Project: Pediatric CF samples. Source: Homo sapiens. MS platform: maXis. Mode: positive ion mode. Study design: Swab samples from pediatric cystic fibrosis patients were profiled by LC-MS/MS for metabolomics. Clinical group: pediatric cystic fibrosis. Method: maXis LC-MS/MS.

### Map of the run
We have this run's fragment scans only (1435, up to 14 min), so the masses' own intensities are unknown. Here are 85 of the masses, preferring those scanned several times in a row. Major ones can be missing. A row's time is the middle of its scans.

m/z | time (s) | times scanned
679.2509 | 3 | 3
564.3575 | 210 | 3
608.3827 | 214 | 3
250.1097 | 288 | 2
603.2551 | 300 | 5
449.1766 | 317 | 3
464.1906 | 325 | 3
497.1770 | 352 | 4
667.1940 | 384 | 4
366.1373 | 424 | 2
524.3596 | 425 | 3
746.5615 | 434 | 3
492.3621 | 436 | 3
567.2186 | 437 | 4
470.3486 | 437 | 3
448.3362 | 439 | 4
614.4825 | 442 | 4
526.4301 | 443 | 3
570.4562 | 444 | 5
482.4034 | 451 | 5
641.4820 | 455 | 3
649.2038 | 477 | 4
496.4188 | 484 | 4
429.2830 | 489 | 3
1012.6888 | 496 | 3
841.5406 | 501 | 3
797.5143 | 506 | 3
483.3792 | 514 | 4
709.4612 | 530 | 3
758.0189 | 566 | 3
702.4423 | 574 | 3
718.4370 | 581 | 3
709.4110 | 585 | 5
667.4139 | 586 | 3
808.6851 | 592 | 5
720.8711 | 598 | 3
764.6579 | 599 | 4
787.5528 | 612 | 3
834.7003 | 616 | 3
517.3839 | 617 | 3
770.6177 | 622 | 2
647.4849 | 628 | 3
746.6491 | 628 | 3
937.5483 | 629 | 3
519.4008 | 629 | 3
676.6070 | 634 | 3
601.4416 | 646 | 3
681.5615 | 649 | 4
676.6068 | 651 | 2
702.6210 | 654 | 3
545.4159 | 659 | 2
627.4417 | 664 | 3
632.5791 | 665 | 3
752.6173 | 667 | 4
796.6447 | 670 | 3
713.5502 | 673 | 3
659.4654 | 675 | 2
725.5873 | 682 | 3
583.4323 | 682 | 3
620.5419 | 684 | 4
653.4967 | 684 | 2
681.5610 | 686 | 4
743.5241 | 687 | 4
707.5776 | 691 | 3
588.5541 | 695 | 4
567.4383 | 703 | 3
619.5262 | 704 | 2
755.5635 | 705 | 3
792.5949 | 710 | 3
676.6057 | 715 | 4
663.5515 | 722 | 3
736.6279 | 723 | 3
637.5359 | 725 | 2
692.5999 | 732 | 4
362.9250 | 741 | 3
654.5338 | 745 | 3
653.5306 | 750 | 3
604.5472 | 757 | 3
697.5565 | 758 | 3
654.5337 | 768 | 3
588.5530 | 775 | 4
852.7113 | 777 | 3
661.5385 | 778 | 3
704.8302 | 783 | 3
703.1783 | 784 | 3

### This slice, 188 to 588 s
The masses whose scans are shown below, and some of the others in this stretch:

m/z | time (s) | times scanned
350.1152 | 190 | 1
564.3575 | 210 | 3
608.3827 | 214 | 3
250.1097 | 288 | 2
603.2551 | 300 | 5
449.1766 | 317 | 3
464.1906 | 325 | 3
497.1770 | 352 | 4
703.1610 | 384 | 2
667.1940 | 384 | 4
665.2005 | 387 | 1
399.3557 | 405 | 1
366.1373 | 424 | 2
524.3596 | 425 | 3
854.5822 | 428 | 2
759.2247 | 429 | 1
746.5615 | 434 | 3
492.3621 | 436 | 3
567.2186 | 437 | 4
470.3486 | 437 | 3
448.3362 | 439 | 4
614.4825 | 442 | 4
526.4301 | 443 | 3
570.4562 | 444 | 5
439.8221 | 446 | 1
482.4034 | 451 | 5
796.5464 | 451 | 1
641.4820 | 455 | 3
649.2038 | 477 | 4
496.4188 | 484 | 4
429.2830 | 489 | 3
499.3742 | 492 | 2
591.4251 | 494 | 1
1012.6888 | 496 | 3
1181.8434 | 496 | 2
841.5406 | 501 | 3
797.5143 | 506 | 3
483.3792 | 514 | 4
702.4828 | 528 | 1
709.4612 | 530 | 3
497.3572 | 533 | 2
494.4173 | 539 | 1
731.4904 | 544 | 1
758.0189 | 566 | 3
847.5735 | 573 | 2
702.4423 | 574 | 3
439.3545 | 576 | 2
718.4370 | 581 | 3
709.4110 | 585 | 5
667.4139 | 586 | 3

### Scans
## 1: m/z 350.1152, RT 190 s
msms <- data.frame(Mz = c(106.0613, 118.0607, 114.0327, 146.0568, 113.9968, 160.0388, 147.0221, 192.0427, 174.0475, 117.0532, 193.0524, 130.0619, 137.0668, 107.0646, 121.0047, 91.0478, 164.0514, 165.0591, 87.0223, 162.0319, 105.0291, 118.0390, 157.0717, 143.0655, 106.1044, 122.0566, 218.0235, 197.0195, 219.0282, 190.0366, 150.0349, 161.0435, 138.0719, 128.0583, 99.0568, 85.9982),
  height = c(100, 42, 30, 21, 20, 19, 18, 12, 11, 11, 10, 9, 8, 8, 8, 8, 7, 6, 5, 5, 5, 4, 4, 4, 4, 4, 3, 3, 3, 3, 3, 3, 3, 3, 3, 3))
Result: Ampicillin, CC1(C)SC2C(NC(=O)C(N)c3ccccc3)C(=O)N2C1C(=O)O or a close isomer (C16H19N3O4S, [M+H]+). Confidence 0.94.
Assigned peaks:
105.0291 C2H5N2O3+
118.0390 C6H4N3+
118.0607 C3H8N3O2+
160.0388 C9H6NO2+
162.0319 C4H8N3O2S+
164.0514 C9H10NS+
192.0427 C5H10N3O3S+
193.0524 C7H13O4S+

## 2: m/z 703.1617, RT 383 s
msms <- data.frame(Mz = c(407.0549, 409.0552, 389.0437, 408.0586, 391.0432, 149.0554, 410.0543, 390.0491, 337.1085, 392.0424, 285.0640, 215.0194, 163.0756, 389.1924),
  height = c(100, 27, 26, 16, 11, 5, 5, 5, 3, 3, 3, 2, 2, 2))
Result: Level 4: C28H32FN2O18+.
Assigned peaks:
149.0554 C4H9N2O4+
391.0432 C18H12FO9+

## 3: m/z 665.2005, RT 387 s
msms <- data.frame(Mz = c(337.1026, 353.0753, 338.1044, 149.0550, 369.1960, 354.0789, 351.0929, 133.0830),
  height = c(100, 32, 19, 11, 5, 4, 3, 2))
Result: Not annotated.

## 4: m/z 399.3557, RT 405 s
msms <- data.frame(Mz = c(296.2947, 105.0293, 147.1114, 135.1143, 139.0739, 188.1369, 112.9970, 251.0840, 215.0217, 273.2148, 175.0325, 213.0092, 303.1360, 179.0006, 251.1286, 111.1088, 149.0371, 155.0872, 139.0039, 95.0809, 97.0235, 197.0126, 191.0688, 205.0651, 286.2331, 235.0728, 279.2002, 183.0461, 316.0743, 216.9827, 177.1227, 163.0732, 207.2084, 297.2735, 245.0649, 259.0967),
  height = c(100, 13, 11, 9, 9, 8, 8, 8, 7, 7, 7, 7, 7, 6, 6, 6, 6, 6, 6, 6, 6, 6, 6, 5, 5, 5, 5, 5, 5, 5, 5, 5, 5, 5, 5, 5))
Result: Formula candidates: C23H47N2O3+ 0.10.

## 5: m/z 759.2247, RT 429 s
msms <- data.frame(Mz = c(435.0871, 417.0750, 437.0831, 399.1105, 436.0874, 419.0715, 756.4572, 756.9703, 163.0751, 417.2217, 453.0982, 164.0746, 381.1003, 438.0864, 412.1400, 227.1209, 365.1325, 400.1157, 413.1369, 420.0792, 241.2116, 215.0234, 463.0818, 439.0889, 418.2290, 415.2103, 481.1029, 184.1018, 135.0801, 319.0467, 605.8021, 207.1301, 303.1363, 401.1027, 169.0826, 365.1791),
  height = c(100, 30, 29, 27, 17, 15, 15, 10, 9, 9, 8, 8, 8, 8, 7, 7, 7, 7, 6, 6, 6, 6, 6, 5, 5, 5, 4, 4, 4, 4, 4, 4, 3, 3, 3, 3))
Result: Formula candidates: C32H43N2O17S+ 0.37.

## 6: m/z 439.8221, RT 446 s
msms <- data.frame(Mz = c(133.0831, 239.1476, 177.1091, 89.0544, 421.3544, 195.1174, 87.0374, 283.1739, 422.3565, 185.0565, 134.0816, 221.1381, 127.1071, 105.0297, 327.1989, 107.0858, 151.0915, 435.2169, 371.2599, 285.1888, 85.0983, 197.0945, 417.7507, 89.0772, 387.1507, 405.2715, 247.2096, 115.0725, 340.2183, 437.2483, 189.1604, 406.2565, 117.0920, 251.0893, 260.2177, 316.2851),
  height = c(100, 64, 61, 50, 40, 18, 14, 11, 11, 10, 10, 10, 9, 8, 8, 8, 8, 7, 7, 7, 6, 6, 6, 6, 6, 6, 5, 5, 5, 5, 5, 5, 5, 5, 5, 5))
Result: Small ions: 134.0816 C5H12NO3+, 107.0858 C8H11+.

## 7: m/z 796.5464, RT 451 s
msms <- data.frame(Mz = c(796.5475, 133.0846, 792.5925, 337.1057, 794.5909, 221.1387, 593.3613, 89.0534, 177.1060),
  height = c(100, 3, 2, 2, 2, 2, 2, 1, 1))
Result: Tentative composition C44H79NO9P+. This scan alone may not settle the call. Confidence 0.70.
Assigned peaks:
337.1057 C20H17O5+
593.3613 C33H54O7P+
796.5475 C44H79NO9P+ precursor

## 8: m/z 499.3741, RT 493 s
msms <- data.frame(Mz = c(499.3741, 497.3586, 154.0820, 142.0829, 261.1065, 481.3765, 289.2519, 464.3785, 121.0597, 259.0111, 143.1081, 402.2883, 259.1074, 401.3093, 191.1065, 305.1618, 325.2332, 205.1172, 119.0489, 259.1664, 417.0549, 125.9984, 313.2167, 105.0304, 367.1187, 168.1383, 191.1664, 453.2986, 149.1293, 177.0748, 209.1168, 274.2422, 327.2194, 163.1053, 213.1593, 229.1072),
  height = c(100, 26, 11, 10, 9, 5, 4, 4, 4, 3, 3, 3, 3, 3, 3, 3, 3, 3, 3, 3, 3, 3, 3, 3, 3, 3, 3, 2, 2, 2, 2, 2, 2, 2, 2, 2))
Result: Tentative composition C30H52NaO4+.

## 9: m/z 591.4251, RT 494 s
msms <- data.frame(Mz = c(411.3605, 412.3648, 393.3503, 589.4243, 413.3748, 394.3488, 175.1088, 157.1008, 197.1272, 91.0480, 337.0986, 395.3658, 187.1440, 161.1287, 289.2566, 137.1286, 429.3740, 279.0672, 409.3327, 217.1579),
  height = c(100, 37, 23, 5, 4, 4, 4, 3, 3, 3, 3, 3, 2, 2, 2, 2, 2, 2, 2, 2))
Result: Ion C35H59O7+, likely [M+H]+ of C35H58O7; structure open. Confidence 0.90.
Structure candidates for C35H58O7 [M+H]+, most likely first:
47% CCC(CCC(C)C1CCC2C3C(=O)C=C4CC(OC5OC(CO)C(O)C(O)C5O)CCC4(C)C3CCC12C)C(C)C
53% other
Assigned peaks:
393.3503 C29H45+
411.3605 C29H47O+
413.3748 C29H49O+

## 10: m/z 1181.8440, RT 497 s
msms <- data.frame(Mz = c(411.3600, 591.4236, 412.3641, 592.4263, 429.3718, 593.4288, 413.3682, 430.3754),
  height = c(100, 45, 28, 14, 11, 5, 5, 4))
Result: Appears at about the same time as scan 9, and the two masses fit one molecule, C35H58O7, as [M+H]+ there and [2M+H]+ here. The ion is then C70H117O14+.
Assigned peaks:
411.3600 C29H47O+
429.3718 C29H49O2+

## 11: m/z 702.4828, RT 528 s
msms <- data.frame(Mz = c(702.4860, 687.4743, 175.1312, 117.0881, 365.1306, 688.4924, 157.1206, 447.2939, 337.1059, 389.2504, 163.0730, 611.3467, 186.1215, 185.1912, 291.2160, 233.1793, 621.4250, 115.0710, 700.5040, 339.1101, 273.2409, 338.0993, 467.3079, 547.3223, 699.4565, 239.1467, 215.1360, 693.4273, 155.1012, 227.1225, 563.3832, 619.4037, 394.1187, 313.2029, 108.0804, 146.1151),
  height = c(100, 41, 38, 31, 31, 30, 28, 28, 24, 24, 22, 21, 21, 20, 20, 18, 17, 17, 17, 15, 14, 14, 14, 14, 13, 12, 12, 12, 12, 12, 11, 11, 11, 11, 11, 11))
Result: Small ions: 108.0804 C7H10N+.

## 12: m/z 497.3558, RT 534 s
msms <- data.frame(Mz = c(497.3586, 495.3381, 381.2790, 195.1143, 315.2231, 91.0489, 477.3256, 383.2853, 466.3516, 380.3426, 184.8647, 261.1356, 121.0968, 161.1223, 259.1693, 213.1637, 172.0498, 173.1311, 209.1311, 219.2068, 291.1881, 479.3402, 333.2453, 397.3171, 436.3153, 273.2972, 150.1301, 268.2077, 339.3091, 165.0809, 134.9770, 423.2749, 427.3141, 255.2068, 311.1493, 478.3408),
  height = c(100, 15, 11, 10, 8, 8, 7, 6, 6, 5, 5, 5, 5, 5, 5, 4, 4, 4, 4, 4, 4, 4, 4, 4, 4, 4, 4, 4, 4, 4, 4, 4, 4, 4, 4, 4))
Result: Tentative composition C30H50NaO4+. This scan alone may not settle the call.

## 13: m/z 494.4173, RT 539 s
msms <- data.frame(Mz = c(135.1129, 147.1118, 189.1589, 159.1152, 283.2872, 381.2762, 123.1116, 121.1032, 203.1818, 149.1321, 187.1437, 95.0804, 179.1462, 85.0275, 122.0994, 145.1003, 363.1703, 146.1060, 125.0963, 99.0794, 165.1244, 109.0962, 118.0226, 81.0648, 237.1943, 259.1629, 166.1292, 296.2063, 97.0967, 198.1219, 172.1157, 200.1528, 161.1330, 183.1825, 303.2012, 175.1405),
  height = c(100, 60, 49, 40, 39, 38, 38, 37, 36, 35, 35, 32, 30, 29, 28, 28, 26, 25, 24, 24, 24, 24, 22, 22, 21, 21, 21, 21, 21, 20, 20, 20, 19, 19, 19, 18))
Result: Small ions: 149.1321 C11H17+, 147.1118 C6H15N2O2+, 145.1003 C11H13+, 125.0963 C8H13O+, 85.0275 C4H5O2+.

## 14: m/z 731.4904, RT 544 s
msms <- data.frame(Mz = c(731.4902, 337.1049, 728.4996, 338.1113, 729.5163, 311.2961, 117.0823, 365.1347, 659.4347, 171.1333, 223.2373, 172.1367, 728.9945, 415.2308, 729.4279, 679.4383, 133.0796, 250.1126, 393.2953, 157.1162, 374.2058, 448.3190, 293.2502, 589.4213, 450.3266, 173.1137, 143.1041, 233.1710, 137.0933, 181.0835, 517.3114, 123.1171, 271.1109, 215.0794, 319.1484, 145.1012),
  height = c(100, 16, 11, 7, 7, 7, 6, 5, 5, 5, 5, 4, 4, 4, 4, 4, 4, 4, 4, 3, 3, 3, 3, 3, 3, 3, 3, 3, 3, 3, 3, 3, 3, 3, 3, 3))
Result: Small ions: 145.1012 C11H13+, 123.1171 C9H15+.

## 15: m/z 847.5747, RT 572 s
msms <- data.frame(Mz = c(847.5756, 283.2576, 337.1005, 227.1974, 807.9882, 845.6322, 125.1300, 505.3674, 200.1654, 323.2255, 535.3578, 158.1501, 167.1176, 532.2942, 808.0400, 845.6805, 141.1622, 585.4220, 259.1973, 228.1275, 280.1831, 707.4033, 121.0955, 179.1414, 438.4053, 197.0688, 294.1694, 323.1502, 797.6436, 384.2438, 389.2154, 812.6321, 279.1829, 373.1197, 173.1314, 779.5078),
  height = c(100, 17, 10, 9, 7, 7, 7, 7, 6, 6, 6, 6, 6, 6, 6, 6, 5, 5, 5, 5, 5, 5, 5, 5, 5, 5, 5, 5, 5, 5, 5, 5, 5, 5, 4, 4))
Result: Small ions: 173.1314 C13H17+, 167.1176 C9H15N2O+.

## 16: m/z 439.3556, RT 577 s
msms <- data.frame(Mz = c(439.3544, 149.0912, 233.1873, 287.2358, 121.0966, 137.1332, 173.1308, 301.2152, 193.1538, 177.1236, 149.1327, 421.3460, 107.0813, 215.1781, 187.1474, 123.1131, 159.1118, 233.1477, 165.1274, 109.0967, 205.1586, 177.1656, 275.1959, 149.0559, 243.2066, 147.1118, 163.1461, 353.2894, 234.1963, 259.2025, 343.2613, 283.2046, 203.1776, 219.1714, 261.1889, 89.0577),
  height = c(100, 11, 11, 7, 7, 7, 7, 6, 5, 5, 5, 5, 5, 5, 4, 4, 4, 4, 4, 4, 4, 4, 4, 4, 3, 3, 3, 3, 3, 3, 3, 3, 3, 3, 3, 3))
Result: Composition C30H47O2+; not identified further.

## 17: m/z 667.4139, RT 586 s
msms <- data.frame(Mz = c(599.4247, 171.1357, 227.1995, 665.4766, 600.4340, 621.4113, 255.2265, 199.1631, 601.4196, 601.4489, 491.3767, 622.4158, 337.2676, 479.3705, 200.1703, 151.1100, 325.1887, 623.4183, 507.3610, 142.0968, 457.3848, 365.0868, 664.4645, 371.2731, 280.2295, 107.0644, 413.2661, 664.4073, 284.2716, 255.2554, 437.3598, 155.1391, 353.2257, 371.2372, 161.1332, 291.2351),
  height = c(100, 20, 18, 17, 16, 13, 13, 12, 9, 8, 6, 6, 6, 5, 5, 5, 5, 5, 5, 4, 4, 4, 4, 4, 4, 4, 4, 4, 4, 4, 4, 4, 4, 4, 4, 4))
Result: Tentative composition C38H60NaO8+. This scan alone may not settle the call. Confidence 0.79.
Assigned peaks:
227.1995 C14H27O2+
600.4340 C37H60O6+•
621.4113 C37H58NaO6+ (CH2O2 lost)

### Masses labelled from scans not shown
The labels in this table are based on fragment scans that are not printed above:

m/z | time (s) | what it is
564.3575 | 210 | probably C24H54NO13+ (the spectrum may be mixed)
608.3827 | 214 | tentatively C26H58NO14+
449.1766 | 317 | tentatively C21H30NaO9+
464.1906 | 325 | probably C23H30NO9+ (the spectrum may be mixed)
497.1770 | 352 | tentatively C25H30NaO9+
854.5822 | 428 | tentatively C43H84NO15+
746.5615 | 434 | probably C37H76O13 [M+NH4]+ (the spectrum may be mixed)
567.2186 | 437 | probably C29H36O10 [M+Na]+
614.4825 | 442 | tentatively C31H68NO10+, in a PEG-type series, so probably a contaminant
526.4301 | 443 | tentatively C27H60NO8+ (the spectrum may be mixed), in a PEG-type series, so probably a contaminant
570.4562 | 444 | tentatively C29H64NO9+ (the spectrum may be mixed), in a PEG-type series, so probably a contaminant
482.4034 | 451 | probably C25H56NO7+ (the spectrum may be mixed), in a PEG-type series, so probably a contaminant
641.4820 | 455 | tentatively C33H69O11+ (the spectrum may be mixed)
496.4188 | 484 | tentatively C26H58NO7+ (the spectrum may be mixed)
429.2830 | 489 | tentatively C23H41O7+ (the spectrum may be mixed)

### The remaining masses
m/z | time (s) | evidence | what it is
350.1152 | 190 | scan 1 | Ampicillin or an isomer, C16H19N3O4S [M+H]+
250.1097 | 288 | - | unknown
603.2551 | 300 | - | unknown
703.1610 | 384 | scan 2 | C28H32FN2O18+
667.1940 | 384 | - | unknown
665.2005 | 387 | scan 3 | unknown
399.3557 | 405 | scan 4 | unknown
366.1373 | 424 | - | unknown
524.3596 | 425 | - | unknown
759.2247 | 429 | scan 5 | unknown
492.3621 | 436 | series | likely a PEG-type polymer or detergent, one of a series 44.026 Da apart in neutral mass
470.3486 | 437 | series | likely a PEG-type polymer or detergent, one of a series 44.026 Da apart in neutral mass
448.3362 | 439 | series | likely a PEG-type polymer or detergent, one of a series 44.026 Da apart in neutral mass
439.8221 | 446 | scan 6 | unknown
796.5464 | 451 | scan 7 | tentatively C44H79NO9P+
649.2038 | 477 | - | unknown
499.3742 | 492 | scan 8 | tentatively C30H52NaO4+
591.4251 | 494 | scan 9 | probably C35H58O7 [M+H]+
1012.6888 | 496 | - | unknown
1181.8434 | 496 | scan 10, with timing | probably [2M+H]+ of the molecule that gives 591.4251 (C35H58O7)
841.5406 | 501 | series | likely a PEG-type polymer or detergent, one of a series 44.026 Da apart in neutral mass
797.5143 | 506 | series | likely a PEG-type polymer or detergent, one of a series 44.026 Da apart in neutral mass
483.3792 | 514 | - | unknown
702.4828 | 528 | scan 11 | unknown
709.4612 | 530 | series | likely a PEG-type polymer or detergent, one of a series 44.026 Da apart in neutral mass
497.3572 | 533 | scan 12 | tentatively C30H50NaO4+
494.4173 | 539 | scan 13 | unknown
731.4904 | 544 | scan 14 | unknown
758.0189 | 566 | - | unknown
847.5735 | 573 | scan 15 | unknown
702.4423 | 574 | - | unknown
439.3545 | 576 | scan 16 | probably C30H47O2+
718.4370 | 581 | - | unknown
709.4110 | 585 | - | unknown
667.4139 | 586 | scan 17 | tentatively C38H60NaO8+

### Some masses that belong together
- At 494 s, 2 masses probably come from one molecule, C35H58O7: 591.4251 [M+H]+ and 1181.8434 [2M+H]+.